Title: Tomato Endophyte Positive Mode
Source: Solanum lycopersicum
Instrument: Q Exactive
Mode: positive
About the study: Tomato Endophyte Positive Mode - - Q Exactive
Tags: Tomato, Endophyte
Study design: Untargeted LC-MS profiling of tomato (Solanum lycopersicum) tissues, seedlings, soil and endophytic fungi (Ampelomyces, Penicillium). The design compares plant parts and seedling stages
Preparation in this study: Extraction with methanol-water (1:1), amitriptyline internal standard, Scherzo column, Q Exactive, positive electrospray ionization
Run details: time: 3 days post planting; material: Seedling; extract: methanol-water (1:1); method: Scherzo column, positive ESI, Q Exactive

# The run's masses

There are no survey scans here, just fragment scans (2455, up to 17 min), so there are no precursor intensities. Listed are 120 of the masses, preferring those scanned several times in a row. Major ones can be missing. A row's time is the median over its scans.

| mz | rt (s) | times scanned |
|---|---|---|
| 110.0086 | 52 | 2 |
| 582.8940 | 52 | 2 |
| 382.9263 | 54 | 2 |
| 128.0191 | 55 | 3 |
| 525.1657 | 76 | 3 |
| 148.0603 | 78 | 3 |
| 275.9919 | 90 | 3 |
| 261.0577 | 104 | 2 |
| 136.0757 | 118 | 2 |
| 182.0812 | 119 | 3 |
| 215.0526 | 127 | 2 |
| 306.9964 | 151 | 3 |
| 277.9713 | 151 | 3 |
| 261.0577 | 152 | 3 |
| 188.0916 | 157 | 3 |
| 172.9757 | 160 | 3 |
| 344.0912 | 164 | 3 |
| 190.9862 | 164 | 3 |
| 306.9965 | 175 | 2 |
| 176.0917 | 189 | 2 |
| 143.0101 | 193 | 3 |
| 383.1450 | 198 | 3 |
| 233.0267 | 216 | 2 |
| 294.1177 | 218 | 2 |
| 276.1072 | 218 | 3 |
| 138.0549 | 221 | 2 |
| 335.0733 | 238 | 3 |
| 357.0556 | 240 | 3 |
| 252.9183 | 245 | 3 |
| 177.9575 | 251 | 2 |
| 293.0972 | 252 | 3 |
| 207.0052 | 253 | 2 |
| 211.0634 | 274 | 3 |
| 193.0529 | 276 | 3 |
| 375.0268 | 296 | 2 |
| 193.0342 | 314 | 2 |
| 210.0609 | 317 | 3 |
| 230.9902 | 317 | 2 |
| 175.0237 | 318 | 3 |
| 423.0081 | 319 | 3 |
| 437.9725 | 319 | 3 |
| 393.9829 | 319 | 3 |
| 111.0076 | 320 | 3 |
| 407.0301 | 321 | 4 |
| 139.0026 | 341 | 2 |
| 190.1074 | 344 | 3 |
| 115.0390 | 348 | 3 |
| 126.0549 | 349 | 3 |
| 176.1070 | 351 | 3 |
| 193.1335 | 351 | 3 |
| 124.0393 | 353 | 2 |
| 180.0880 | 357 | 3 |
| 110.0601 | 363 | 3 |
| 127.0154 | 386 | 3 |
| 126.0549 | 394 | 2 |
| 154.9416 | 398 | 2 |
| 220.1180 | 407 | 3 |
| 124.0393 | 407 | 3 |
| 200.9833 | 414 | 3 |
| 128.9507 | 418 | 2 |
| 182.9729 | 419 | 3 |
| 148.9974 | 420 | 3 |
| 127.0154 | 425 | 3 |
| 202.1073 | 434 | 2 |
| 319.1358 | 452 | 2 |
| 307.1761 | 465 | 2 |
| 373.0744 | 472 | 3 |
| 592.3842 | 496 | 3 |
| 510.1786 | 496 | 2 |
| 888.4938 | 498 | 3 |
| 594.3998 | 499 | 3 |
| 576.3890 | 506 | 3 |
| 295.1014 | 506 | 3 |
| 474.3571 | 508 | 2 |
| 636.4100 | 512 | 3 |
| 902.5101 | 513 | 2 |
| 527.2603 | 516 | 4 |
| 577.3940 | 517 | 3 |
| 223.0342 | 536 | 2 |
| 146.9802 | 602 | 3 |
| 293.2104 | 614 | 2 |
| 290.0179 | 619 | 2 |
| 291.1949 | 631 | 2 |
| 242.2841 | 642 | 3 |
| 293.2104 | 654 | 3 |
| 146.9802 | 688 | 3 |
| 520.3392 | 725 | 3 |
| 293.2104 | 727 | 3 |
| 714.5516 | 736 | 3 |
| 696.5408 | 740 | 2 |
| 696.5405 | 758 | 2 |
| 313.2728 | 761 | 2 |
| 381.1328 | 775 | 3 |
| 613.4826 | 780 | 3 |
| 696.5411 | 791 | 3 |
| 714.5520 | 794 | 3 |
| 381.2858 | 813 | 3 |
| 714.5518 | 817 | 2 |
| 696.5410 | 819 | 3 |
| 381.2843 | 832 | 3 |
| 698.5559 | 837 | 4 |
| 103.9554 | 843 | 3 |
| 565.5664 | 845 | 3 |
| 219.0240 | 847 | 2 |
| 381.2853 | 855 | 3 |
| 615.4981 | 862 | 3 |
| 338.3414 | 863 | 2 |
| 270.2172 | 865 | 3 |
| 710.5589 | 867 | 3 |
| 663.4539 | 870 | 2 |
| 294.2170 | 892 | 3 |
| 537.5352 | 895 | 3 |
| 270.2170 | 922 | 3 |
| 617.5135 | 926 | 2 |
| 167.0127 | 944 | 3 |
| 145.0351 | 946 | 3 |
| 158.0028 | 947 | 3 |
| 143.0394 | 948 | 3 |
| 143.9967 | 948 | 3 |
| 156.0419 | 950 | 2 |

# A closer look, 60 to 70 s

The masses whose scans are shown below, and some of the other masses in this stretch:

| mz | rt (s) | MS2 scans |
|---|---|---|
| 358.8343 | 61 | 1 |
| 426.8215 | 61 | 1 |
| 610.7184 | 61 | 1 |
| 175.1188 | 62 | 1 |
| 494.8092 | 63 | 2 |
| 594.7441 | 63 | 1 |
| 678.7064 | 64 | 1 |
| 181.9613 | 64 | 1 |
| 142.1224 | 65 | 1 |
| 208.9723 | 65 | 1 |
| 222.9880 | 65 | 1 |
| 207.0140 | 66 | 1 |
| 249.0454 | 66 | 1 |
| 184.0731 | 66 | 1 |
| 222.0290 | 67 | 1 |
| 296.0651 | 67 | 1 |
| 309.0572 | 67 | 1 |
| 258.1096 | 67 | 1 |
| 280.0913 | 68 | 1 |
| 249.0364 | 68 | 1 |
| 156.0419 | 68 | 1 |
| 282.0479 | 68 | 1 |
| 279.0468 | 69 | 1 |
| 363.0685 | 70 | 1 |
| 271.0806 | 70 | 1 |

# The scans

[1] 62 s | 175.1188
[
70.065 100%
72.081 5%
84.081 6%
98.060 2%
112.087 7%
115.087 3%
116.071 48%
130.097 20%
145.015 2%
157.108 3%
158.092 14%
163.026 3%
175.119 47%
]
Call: Likely Arginine, NC(N)=NCCCC(N)C(=O)O (C6H14N4O2, [M+H]+). Confidence 0.84. Class: Carboxylic acids and derivatives.
Candidates for C6H14N4O2 [M+H]+, with the chance of each: 0.84 Arginine, NC(N)=NCCCC(N)C(=O)O; 0.16 something else
Peak formulas, by exact mass: 70.065 C4H8N+; 72.081 C4H10N+; 84.081 C5H10N+ loss of CH5N3O2; 112.087 C5H10N3+ loss of CH5NO2; 116.071 C5H10NO2+ (*CCCC(N)C(=O)O); 130.097 C5H12N3O+ loss of CH3NO; 158.092 C6H12N3O2+ loss of NH3; 175.119 C6H15N4O2+ precursor

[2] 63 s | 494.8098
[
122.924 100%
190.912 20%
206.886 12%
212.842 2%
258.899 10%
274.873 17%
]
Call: Reads as inorganic or metal-containing ion. Confidence 0.80.

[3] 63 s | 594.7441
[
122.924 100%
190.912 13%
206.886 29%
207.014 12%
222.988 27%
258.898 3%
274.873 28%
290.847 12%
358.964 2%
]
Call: Reads as inorganic or metal-containing ion. Confidence 0.80.

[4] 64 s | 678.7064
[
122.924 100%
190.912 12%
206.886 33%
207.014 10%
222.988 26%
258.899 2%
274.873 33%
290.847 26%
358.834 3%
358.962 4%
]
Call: Reads as inorganic or metal-containing ion. Confidence 0.80.

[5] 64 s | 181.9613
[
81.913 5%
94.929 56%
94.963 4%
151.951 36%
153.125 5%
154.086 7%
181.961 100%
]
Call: Reads as inorganic or metal-containing ion. Confidence 0.80.

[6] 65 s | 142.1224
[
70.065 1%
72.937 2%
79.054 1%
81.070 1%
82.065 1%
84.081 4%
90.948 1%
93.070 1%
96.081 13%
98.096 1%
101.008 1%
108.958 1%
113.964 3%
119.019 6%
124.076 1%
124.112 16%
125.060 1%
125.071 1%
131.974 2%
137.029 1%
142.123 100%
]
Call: Ion C8H16NO+, likely [M+H]+ of C8H15NO; structure open. Confidence 0.96.
Candidates for C8H15NO [M+H]+, with the chance of each: 0.38 Tropine, CN1C2CCC1CC(O)C2; 0.03 8-methyl-8-azabicyclo[3.2.1]octan-2-ol, CN1C2CCC(O)C1CC2; 0.03 1-(1-methylpiperidin-2-yl)ethanone, CC(=O)C1CCCCN1C; 0.56 something else
Peak formulas, by exact mass: 70.065 C4H8N+ loss of C4H8O; 81.070 C6H9+ loss of C2H7NO; 82.065 C5H8N+ loss of C3H8O; 84.081 C5H10N+ loss of C3H6O; 93.070 C7H9+; 96.081 C6H10N+ loss of C2H6O; 98.096 C6H12N+ loss of C2H4O; 124.112 C8H14N+ loss of H2O; 142.123 C8H16NO+ precursor

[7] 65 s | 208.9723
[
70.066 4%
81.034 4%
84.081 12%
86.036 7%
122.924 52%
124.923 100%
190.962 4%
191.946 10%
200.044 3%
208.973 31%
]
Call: Reads as inorganic or metal-containing ion. Confidence 0.80.

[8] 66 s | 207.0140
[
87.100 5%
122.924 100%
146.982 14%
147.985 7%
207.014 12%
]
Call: Best ion formula, uncertain: C5H9KN2NaO3+. This ion alone may not settle the call. Much of the strong signal is not assigned to this ion.

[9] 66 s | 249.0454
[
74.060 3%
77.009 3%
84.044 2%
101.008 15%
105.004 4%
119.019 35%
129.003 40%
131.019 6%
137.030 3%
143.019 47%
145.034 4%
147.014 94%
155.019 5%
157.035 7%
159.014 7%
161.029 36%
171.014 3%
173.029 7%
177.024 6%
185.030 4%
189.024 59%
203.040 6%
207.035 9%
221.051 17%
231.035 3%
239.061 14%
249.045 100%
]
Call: Neutral losses: CO to 221.051, C2H4O2 to 189.024. No formula scored well. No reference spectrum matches.

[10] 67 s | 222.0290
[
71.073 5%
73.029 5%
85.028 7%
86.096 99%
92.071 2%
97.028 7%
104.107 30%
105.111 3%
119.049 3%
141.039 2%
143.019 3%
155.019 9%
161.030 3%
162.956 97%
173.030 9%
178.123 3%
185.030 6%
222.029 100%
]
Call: Likely Phosphocholine, C[N+](C)(C)CCOP(=O)([O-])O (C5H14NO4P, [M+K]+). Confidence 0.89.
Candidates for C5H14NO4P [M+K]+, with the chance of each: 0.89 Phosphocholine, C[N+](C)(C)CCOP(=O)([O-])O; 0.11 something else
Peak formulas, by exact mass: 86.096 C5H12N+; 104.107 C5H14NO+ choline; 162.956 C2H5KO4P+ loss of C3H9N; 222.029 C5H14KNO4P+ precursor

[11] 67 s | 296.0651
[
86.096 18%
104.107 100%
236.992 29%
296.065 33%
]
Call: Likely Glycero-3-phosphocholine, C[N+](C)(C)CCOP(=O)([O-])OCC(O)CO (C8H20NO6P, [M+K]+). Confidence 0.87. Class: Glycerophospholipids.
Candidates for C8H20NO6P [M+K]+, with the chance of each: 0.87 Glycero-3-phosphocholine, C[N+](C)(C)CCOP(=O)([O-])OCC(O)CO; 0.13 something else
Peak formulas, by exact mass: 86.096 C5H12N+; 104.107 C5H14NO+ choline; 236.992 C5H11KO6P+ (*CCOP(=O)([O-])OCC(O)CO); 296.065 C8H20KNO6P+ precursor

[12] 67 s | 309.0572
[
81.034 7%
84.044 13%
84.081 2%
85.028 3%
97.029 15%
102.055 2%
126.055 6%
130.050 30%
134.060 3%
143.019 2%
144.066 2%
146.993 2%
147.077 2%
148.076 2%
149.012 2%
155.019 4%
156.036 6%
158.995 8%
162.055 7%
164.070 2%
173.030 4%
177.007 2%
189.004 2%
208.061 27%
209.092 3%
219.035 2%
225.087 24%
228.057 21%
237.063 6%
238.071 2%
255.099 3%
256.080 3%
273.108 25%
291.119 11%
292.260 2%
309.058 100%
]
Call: Small ions: 147.077 C5H11N2O3+, 102.055 C4H8NO2+, 97.029 C5H5O2+, 85.028 C4H5O2+, 84.081 C5H10N+, 84.044 C4H6NO+, 81.034 C5H5O+. Often a marker: 84.044 (glutamate or glutamine fragment); isomers are possible. No formula scored well. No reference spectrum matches.

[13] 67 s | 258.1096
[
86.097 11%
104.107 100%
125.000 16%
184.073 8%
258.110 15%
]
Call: Comes out with scan 11, and the two masses fit one molecule, C8H20NO6P, as [M+K]+ there and [M+H]+ here. Going by this scan only: Candidate ion formulas, none certain: C8H21NO6P+ 0.60; C10H21KNO4+ 0.10. Assuming C8H21NO6P+: fragment formulas: 184.073 C5H15NO4P+, 125.000 C2H6O4P+, 104.107 C5H14NO+, 86.097 C5H12N+. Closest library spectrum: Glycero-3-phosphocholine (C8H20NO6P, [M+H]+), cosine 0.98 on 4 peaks; too weak to name it.

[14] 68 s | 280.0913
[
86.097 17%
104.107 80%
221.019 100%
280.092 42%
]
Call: Appears at about the same time as scan 11, and the two masses fit one molecule, C8H20NO6P, as [M+K]+ there and [M+Na]+ here. Glycero-3-phosphocholine, C[N+](C)(C)CCOP(=O)([O-])OCC(O)CO; C8H20NO6P, [M+Na]+. No standard was run. Confidence 0.98.
Candidates for C8H20NO6P [M+Na]+, with the chance of each: 0.98 Glycero-3-phosphocholine, C[N+](C)(C)CCOP(=O)([O-])OCC(O)CO; 0.02 something else
Peak formulas, by exact mass: 86.097 C5H12N+; 104.107 C5H14NO+ choline; 221.019 C5H11NaO6P+ (*CCOP(=O)([O-])OCC(O)CO); 280.092 C8H20NNaO6P+ precursor

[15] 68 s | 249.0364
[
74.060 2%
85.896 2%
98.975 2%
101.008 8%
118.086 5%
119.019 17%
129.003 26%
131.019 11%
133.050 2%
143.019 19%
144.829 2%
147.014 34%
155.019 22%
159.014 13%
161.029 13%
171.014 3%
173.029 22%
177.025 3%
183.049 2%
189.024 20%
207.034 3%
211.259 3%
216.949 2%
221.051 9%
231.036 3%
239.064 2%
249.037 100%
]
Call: No formula scored well. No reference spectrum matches.

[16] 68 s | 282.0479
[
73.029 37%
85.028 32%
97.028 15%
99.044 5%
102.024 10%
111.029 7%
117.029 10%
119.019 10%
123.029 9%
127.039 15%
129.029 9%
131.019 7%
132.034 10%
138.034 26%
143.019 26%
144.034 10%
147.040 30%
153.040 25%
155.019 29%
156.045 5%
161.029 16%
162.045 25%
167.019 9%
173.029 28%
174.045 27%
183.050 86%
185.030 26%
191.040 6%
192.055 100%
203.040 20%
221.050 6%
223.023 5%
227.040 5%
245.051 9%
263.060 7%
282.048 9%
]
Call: Small ions: 127.039 C6H7O3+, 97.028 C5H5O2+, 85.028 C4H5O2+, 73.029 C3H5O2+. No formula scored well. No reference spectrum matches.

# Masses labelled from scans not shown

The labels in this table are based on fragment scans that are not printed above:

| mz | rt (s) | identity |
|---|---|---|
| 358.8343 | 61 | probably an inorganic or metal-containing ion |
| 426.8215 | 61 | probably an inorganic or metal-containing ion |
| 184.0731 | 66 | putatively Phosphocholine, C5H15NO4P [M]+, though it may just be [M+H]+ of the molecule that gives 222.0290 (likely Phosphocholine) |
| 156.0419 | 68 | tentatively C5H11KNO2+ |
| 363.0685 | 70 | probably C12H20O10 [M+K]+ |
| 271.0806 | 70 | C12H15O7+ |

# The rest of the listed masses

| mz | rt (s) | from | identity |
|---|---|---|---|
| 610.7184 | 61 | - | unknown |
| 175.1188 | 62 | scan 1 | likely Arginine, C6H14N4O2 [M+H]+ |
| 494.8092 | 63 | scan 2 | probably an inorganic or metal-containing ion |
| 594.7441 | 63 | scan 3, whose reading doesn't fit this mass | unknown |
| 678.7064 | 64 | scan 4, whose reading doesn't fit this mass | unknown |
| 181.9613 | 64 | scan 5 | probably an inorganic or metal-containing ion |
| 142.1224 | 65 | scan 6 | probably C8H15NO [M+H]+ |
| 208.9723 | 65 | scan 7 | probably an inorganic or metal-containing ion |
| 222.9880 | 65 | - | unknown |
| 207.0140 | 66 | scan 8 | tentatively C5H9KN2NaO3+ (the spectrum may be mixed) |
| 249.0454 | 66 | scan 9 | unknown |
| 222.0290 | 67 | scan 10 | likely Phosphocholine, C5H14NO4P [M+K]+ |
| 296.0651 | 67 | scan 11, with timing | probably [M+K]+ of the molecule that gives 280.0913 (Glycero-3-phosphocholine) |
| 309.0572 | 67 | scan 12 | unknown |
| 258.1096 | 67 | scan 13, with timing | probably [M+H]+ of the molecule that gives 280.0913 (Glycero-3-phosphocholine) |
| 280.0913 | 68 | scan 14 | Glycero-3-phosphocholine, C8H20NO6P [M+Na]+ |
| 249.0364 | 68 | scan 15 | unknown |
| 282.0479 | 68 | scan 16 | unknown |
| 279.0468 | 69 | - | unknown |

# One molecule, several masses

- At 68 s, 3 masses probably come from one molecule, Glycero-3-phosphocholine (C8H20NO6P): 280.0913 [M+Na]+, 258.1096 [M+H]+ and 296.0651 [M+K]+.